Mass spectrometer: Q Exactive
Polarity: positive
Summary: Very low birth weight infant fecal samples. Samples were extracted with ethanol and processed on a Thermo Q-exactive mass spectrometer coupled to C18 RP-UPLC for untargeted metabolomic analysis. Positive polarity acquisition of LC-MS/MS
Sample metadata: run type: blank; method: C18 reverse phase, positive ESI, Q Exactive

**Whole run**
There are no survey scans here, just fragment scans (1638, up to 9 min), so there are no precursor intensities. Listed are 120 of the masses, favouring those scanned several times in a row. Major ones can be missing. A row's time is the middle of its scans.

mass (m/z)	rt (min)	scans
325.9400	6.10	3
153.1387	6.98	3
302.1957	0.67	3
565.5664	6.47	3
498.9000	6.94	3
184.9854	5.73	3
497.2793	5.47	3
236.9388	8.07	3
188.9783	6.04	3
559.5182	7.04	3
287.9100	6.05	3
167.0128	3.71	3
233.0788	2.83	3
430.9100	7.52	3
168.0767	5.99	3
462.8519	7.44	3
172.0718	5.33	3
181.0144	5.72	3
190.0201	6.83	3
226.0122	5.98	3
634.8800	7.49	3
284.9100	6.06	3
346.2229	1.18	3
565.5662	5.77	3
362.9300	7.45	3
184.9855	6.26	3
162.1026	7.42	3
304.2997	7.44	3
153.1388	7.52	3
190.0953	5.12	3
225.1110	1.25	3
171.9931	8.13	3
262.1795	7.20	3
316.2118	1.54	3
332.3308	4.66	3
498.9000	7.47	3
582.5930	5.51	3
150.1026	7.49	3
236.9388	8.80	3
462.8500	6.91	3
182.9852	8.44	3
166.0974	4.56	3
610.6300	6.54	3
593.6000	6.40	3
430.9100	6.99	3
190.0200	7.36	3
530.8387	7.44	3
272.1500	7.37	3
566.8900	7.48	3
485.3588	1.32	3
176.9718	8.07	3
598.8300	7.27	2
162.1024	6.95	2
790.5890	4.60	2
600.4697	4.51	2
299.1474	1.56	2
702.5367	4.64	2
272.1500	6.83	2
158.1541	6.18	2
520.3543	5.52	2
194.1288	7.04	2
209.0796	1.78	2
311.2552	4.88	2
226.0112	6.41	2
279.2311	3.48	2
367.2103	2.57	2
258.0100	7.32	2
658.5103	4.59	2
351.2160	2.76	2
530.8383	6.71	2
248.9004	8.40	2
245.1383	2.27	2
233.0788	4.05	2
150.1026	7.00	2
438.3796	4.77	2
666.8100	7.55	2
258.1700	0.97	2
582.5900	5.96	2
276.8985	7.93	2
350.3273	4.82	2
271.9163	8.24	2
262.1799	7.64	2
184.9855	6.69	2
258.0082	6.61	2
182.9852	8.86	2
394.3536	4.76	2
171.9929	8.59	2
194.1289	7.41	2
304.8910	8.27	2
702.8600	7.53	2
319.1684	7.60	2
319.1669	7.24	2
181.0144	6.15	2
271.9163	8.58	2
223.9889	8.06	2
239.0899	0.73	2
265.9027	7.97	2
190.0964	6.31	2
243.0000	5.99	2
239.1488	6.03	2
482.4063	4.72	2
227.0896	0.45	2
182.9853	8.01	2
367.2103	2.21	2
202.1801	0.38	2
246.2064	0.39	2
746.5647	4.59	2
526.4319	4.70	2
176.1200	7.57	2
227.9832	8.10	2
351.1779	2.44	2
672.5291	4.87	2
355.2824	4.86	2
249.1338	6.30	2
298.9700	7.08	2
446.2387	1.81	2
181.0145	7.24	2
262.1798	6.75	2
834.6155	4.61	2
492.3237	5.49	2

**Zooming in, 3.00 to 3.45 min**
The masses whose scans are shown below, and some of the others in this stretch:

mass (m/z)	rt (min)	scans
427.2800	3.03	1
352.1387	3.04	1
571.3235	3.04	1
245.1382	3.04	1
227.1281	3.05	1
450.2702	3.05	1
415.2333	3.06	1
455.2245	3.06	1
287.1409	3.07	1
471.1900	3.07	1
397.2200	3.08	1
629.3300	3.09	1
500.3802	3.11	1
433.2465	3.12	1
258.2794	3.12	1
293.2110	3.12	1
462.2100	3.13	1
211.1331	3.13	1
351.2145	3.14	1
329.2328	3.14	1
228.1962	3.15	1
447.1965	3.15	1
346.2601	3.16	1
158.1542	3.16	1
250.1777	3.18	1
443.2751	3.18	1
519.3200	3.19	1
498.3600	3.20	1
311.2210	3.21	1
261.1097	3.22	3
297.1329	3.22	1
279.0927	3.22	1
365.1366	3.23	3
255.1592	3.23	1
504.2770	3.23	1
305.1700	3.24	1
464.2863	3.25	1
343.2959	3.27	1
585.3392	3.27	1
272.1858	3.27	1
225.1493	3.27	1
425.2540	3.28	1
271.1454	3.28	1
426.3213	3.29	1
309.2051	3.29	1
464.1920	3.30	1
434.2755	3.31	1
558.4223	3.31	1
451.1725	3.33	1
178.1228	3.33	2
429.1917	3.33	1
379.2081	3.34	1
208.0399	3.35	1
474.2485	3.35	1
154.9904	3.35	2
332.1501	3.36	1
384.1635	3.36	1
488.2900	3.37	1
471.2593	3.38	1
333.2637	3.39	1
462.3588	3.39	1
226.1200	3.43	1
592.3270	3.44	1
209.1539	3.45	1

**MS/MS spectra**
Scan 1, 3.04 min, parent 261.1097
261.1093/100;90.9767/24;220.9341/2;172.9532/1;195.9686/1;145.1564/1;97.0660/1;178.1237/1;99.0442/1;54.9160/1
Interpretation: Composition C13H18NaO4+; not identified further. This ion alone may not settle the call.

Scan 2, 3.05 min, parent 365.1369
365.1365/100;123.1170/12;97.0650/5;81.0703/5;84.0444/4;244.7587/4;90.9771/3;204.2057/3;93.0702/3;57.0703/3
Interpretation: Tentative composition C20H22NaO5+. This scan alone may not settle the call. Estimated probability 0.76.
Peak assignments: 365.1365 precursor; 123.1170 C9H15+; 97.0650 C6H9O+; 93.0702 C7H9+; 81.0703 C6H9+; 57.0703 C4H9+

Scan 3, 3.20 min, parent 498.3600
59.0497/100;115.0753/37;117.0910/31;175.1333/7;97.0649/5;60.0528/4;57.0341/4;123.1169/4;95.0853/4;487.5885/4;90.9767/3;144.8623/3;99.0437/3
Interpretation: C24H52NO9+; most likely C24H48O9 as [M+NH4]+. No structure assigned. Estimated probability 0.88.
Peak assignments: 175.1333 C9H19O3+; 117.0910 C6H13O2+; 115.0753 C6H11O2+; 97.0649 C6H9O+; 59.0497 C3H7O+

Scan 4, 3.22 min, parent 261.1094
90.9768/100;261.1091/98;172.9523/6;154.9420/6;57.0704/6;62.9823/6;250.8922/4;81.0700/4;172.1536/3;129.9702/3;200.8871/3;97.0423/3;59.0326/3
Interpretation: Reads as inorganic or metal-containing ion. Estimated probability 0.80.

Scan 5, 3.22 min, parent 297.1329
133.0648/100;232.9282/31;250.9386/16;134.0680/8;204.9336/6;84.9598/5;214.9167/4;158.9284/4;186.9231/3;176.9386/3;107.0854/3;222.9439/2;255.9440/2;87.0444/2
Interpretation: C15H21O6+; most likely C15H20O6 as [M+H]+. No structure assigned. Estimated probability 0.86.
Peak assignments: 133.0648 C9H9O+

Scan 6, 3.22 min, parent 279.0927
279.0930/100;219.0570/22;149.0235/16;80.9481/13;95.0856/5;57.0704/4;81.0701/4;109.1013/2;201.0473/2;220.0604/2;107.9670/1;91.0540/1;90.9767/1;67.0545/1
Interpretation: Composition C18H16OP+; not identified further.

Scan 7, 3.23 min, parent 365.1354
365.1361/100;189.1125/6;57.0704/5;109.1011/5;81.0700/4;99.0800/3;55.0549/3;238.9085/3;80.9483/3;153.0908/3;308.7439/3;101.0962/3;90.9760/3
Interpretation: Tentative composition C20H22NaO5+. This scan alone may not settle the call. Estimated probability 0.64.
Peak assignments: 365.1361 precursor; 189.1125 C9H17O4+; 153.0908 C9H13O2+; 109.1011 C8H13+; 101.0962 C6H13O+; 99.0800 C6H11O+; 81.0700 C6H9+; 57.0704 C4H9+; 55.0549 C4H7+

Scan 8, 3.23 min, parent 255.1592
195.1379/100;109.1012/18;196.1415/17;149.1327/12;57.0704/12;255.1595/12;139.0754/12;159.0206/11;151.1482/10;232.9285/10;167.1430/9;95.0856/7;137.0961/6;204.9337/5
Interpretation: C14H23O4+; most likely C14H22O4 as [M+H]+. No structure assigned. Estimated probability 0.88.
Peak assignments: 255.1595 precursor; 195.1379 C12H19O2+; 167.1430 C11H19O+; 151.1482 C11H19+; 149.1327 C11H17+; 139.0754 C8H11O2+; 137.0961 C9H13O+; 109.1012 C8H13+; 95.0856 C7H11+; 57.0704 C4H9+

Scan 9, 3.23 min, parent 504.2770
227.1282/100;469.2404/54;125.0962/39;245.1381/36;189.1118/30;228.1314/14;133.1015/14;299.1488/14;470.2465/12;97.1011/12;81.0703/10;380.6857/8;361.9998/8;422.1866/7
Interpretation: Tentative composition C24H42NO10+.
Peak assignments: 299.1488 C15H23O6+; 245.1381 C12H21O5+; 227.1282 C12H19O4+; 189.1118 C9H17O4+; 133.1015 C10H13+; 125.0962 C8H13O+; 97.1011 C7H13+; 81.0703 C6H9+

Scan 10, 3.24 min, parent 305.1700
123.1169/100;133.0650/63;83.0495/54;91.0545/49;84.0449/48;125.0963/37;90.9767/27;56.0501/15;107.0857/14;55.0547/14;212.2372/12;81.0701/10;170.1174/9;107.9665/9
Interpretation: Low-mass fragments fit 123.1169 C9H15+, 107.0857 C8H11+, 91.0545 C7H7+, 84.0449 C4H6NO+, 83.0495 C5H7O+, 81.0701 C6H9+, 56.0501 C3H6N+, 55.0547 C4H7+. Possible markers: 91.0545 (benzyl or tropylium), 84.0449 (glutamate or glutamine fragment). Ranked ion formulas (unconfirmed): C13H25N2O6+, score 0.18. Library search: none.

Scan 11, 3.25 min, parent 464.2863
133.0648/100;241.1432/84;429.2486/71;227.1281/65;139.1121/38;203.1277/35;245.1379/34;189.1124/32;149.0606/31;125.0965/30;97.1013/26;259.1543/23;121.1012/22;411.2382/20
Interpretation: Tentative composition C22H42NO9+.
Peak assignments: 429.2486 C22H37O8+; 411.2382 C22H35O7+; 259.1543 C13H23O5+; 245.1379 C12H21O5+; 241.1432 C13H21O4+; 227.1281 C12H19O4+; 203.1277 C10H19O4+; 189.1124 C9H17O4+; 149.0606 C9H9O2+; 139.1121 C9H15O+; 133.0648 C9H9O+; 125.0965 C8H13O+; 121.1012 C9H13+; 97.1013 C7H13+

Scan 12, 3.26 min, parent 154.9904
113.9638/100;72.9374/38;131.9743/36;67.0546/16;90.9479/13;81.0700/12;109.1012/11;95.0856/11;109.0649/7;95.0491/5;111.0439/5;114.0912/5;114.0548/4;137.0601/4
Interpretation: Probably not a sample metabolite as such: iron adduct ion, FeC4H7N2O+. Estimated probability 0.95.

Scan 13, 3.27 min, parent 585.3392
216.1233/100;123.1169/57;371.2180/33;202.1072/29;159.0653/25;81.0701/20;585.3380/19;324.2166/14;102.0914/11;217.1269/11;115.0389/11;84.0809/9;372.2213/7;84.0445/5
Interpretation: Tentative composition C29H49N2O10+. Estimated probability 0.58.
Peak assignments: 585.3380 precursor; 371.2180 C18H31N2O6+; 324.2166 C18H30NO4+; 216.1233 C10H18NO4+; 202.1072 C9H16NO4+; 159.0653 C7H11O4+; 123.1169 C9H15+; 115.0389 C5H7O3+; 102.0914 C5H12NO+; 84.0809 C5H10N+; 84.0445 C4H6NO+; 81.0701 C6H9+

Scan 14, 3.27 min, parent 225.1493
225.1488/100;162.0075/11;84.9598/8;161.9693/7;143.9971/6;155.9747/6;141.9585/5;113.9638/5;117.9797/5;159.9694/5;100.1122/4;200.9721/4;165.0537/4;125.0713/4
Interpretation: Composition C13H21O3+; not identified further. This scan alone may not settle the call.

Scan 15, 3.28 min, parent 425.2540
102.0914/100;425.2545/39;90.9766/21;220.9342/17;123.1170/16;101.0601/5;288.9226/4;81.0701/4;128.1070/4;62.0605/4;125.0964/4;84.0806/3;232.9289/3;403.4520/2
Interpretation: Tentative composition C23H37O7+. This scan alone may not settle the call. Some main peaks are unassigned, so the spectrum may be mixed.

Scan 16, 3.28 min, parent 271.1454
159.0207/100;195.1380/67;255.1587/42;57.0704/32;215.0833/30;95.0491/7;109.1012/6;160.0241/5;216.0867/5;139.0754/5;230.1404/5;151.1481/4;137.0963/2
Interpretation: C14H24O3P+; most likely C14H23O3P as [M+H]+. No structure assigned. Estimated probability 0.70.
Peak assignments: 215.0833 C10H16O3P+; 159.0207 C6H8O3P+; 109.1012 C8H13+; 57.0704 C4H9+
Structure candidates for C14H23O3P [M+H]+, most likely first: bis(2-methylpropyl) phenyl phosphite, CC(C)COP(OCC(C)C)Oc1ccccc1 (0.05); dibutyl phenyl phosphite, CCCCOP(OCCCC)Oc1ccccc1 (0.05); none of these (0.90)

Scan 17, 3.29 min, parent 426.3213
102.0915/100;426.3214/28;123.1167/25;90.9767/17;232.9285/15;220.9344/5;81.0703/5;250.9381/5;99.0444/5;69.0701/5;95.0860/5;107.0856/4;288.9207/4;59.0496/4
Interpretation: Tentative composition C24H44NO5+. Estimated probability 0.61.
Peak assignments: 426.3214 precursor; 123.1167 C9H15+; 107.0856 C8H11+; 102.0915 C5H12NO+; 99.0444 C5H7O2+; 95.0860 C7H11+; 81.0703 C6H9+; 69.0701 C5H9+

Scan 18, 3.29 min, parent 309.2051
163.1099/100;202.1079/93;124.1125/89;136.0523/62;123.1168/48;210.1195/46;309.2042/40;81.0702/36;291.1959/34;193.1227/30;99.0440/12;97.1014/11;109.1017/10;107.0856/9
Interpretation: Composition C18H29O4+; not identified further. This scan alone may not settle the call. Some main peaks are unassigned, so the spectrum may be mixed.

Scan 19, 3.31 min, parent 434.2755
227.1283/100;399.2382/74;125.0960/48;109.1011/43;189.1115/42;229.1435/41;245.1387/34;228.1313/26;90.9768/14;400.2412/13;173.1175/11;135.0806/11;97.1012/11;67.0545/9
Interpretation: C21H40NO8+; most likely C21H36O8 as [M+NH4]+. No structure assigned. Estimated probability 0.96.
Peak assignments: 399.2382 C21H35O7+; 245.1387 C12H21O5+; 229.1435 C12H21O4+; 227.1283 C12H19O4+; 189.1115 C9H17O4+; 173.1175 C9H17O3+; 135.0806 C9H11O+; 125.0960 C8H13O+; 109.1011 C8H13+; 97.1012 C7H13+; 67.0545 C5H7+

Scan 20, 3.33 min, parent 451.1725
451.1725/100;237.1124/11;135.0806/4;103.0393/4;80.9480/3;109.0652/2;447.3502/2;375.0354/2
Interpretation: Tentative composition C24H28NaO7+. This ion alone may not settle the call. Estimated probability 0.86.
Peak assignments: 451.1725 precursor; 237.1124 C13H17O4+; 135.0806 C9H11O+; 109.0652 C7H9O+; 103.0393 C4H7O3+

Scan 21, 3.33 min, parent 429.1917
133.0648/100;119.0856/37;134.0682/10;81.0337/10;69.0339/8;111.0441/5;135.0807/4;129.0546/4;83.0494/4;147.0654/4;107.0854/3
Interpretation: Tentative composition C24H29O7+. Estimated probability 0.88.
Peak assignments: 135.0807 C9H11O+; 133.0648 C9H9O+; 129.0546 C6H9O3+; 119.0856 C9H11+; 111.0441 C6H7O2+; 83.0494 C5H7O+; 81.0337 C5H5O+; 69.0339 C4H5O+

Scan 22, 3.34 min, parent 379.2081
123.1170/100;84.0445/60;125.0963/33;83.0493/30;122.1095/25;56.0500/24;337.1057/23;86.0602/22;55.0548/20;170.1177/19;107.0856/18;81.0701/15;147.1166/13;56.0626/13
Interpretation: Tentative composition C16H31N2O8+. Estimated probability 0.61.
Peak assignments: 170.1177 C9H16NO2+; 147.1166 C11H15+; 125.0963 C8H13O+; 123.1170 C9H15+; 107.0856 C8H11+; 86.0602 C4H8NO+; 84.0445 C4H6NO+; 83.0493 C5H7O+; 81.0701 C6H9+; 56.0500 C3H6N+; 55.0548 C4H7+

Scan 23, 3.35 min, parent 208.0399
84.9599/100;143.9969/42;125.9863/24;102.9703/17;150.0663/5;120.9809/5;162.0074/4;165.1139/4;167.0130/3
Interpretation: Probably not a sample metabolite as such: calcium adduct ion, CaC7H10N3O2+. Estimated probability 0.80.

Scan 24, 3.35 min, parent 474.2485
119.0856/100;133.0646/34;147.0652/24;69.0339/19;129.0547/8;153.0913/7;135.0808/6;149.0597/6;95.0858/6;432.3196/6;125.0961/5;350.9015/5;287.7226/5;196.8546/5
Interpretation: Low-mass fragments fit 135.0808 C9H11O+, 119.0856 C9H11+, 95.0858 C7H11+, 69.0339 C4H5O+. Ranked ion formulas (unconfirmed): C26H36NO7+, score 0.43. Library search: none.

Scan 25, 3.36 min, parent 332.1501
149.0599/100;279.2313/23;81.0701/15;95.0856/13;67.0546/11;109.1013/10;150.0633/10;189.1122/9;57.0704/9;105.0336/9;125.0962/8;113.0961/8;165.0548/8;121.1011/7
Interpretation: [M+NH4]+ of C18H18O5; probably Diethylene glycol dibenzoate, O=C(OCCOCCOC(=O)c1ccccc1)c1ccccc1 or a near isomer. Estimated probability 0.75.
Peak assignments: 189.1122 C9H17O4+; 165.0548 C9H9O3+; 149.0599 C9H9O2+; 125.0962 C8H13O+; 121.1011 C9H13+; 113.0961 C7H13O+; 109.1013 C8H13+; 105.0336 C7H5O+; 95.0856 C7H11+; 81.0701 C6H9+; 67.0546 C5H7+; 57.0704 C4H9+
Structure candidates for C18H18O5 [M+NH4]+, most likely first: Diethylene glycol dibenzoate, O=C(OCCOCCOC(=O)c1ccccc1)c1ccccc1 (0.40); none of these (0.60)

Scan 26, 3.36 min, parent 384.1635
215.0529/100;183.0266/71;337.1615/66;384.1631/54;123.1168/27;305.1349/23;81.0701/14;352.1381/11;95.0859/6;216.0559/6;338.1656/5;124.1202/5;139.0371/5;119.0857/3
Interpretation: C16H27NNaO8+; most likely C16H27NO8 as [M+Na]+. No structure assigned. Estimated probability 0.72.
Peak assignments: 384.1631 precursor; 352.1381 C15H23NNaO7+; 305.1349 C15H22NaO5+; 215.0529 C7H12NaO6+; 183.0266 C6H8NaO5+; 139.0371 C5H8NaO3+; 123.1168 C9H15+; 95.0859 C7H11+; 81.0701 C6H9+

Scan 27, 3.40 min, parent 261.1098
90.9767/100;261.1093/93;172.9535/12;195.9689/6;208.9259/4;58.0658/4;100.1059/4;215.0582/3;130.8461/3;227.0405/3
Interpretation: Tentative composition C13H18NaO4+. This scan alone may not settle the call. Some main peaks are unassigned, so the spectrum may be mixed.

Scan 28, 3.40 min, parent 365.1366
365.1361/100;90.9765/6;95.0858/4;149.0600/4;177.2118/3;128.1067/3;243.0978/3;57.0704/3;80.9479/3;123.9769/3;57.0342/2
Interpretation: Tentative composition C20H22NaO5+. Estimated probability 0.51.
Peak assignments: 365.1361 precursor; 243.0978 C13H16NaO3+; 149.0600 C9H9O2+; 95.0858 C7H11+; 57.0704 C4H9+; 57.0342 C3H5O+
Structure candidates for C20H22O5 [M+Na]+, most likely first: (4-butoxycarbonylphenyl) 4-ethoxybenzoate, CCCCOC(=O)c1ccc(OC(=O)c2ccc(OCC)cc2)cc1 (0.27); none of these (0.73)

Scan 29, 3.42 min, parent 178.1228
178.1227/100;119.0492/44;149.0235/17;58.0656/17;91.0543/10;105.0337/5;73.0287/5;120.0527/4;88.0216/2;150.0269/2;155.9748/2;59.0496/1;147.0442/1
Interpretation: C11H16NO+; most likely C11H16NO as [M]+. No structure assigned. Estimated probability 0.82.
Peak assignments: 178.1227 precursor; 119.0492 C8H7O+; 105.0337 C7H5O+; 91.0543 C7H7+; 58.0656 C3H8N+
Structure candidates for C11H16NO [M]+, most likely first: trimethyl(phenacyl)azanium, C[N+](C)(C)CC(=O)c1ccccc1 (0.51); none of these (0.49)

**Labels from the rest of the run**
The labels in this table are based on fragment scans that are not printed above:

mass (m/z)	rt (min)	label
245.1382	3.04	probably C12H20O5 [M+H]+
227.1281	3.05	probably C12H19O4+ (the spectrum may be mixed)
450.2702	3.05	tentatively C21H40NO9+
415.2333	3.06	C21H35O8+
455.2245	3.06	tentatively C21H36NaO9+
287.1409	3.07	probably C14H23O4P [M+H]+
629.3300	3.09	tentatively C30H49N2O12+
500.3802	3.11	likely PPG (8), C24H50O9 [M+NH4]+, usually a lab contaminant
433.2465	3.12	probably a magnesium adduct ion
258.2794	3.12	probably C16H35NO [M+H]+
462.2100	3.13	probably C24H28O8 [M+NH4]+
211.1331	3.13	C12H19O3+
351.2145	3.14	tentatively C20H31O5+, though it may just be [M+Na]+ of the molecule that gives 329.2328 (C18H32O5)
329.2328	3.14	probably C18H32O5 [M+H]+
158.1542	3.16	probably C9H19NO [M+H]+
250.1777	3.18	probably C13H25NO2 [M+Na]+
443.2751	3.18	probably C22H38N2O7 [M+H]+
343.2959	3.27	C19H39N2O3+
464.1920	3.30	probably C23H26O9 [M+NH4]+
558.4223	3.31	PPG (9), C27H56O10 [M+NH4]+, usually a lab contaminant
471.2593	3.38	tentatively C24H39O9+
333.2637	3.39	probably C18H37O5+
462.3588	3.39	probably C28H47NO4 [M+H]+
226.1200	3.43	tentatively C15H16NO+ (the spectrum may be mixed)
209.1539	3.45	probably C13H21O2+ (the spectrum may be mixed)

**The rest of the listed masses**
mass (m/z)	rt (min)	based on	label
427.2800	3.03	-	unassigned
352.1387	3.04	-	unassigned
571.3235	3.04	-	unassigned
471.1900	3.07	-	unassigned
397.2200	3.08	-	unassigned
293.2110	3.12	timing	probably [M+H-2H2O]+ of the molecule that gives 329.2328 (C18H32O5)
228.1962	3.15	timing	probably [M+H]+ of the molecule that gives 250.1777 (C13H25NO2)
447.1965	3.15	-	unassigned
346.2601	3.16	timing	probably [M+NH4]+ of the molecule that gives 329.2328 (C18H32O5)
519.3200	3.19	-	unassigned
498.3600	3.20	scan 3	probably C24H48O9 [M+NH4]+
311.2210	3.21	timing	probably [M+H-H2O]+ of the molecule that gives 329.2328 (C18H32O5)
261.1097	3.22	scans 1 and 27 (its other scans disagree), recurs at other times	probably C13H18NaO4+ (perhaps background, or a peak's tail)
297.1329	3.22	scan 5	probably C15H20O6 [M+H]+
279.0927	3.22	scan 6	probably C18H16OP+
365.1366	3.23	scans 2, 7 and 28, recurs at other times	tentatively C20H22NaO5+ (perhaps background, or a peak's tail)
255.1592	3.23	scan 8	probably C14H22O4 [M+H]+
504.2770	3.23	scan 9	tentatively C24H42NO10+
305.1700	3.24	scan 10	unassigned
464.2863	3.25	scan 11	tentatively C22H42NO9+
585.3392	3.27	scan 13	tentatively C29H49N2O10+
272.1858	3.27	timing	probably [M+NH4]+ of the molecule that gives 255.1592 (C14H22O4)
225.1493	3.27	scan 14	probably C13H21O3+
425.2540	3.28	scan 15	tentatively C23H37O7+ (the spectrum may be mixed)
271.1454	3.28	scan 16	probably C14H23O3P [M+H]+
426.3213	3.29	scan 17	tentatively C24H44NO5+
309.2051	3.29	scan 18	probably C18H29O4+ (the spectrum may be mixed)
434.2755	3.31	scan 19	probably C21H36O8 [M+NH4]+
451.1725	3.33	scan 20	tentatively C24H28NaO7+
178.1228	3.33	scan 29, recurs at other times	probably C11H16NO [M]+ (perhaps background, or a peak's tail)
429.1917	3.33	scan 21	tentatively C24H29O7+
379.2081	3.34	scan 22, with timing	probably [M+NH4]+ of the molecule that gives 384.1635 (C16H27NO8)
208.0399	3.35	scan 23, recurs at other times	probably a calcium adduct ion (perhaps background, or a peak's tail)
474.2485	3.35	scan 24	unassigned
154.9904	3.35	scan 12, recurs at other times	probably an iron adduct ion (perhaps background, or a peak's tail)
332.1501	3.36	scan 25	likely Diethylene glycol dibenzoate or an isomer, C18H18O5 [M+NH4]+, usually a lab contaminant
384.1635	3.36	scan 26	probably C16H27NO8 [M+Na]+
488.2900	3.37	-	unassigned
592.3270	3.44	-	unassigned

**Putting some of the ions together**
- At 3.14 min, 4 masses probably come from one molecule, C18H32O5: 329.2328 [M+H]+, 346.2601 [M+NH4]+, 311.2210 [M+H-H2O]+ and 293.2110 [M+H-2H2O]+.
- At 3.18 min, 2 masses probably come from one molecule, C13H25NO2: 250.1777 [M+Na]+ and 228.1962 [M+H]+.
- At 3.23 min, 2 masses probably come from one molecule, C14H22O4: 255.1592 [M+H]+ and 272.1858 [M+NH4]+.
- At 3.36 min, 2 masses probably come from one molecule, C16H27NO8: 384.1635 [M+Na]+ and 379.2081 [M+NH4]+.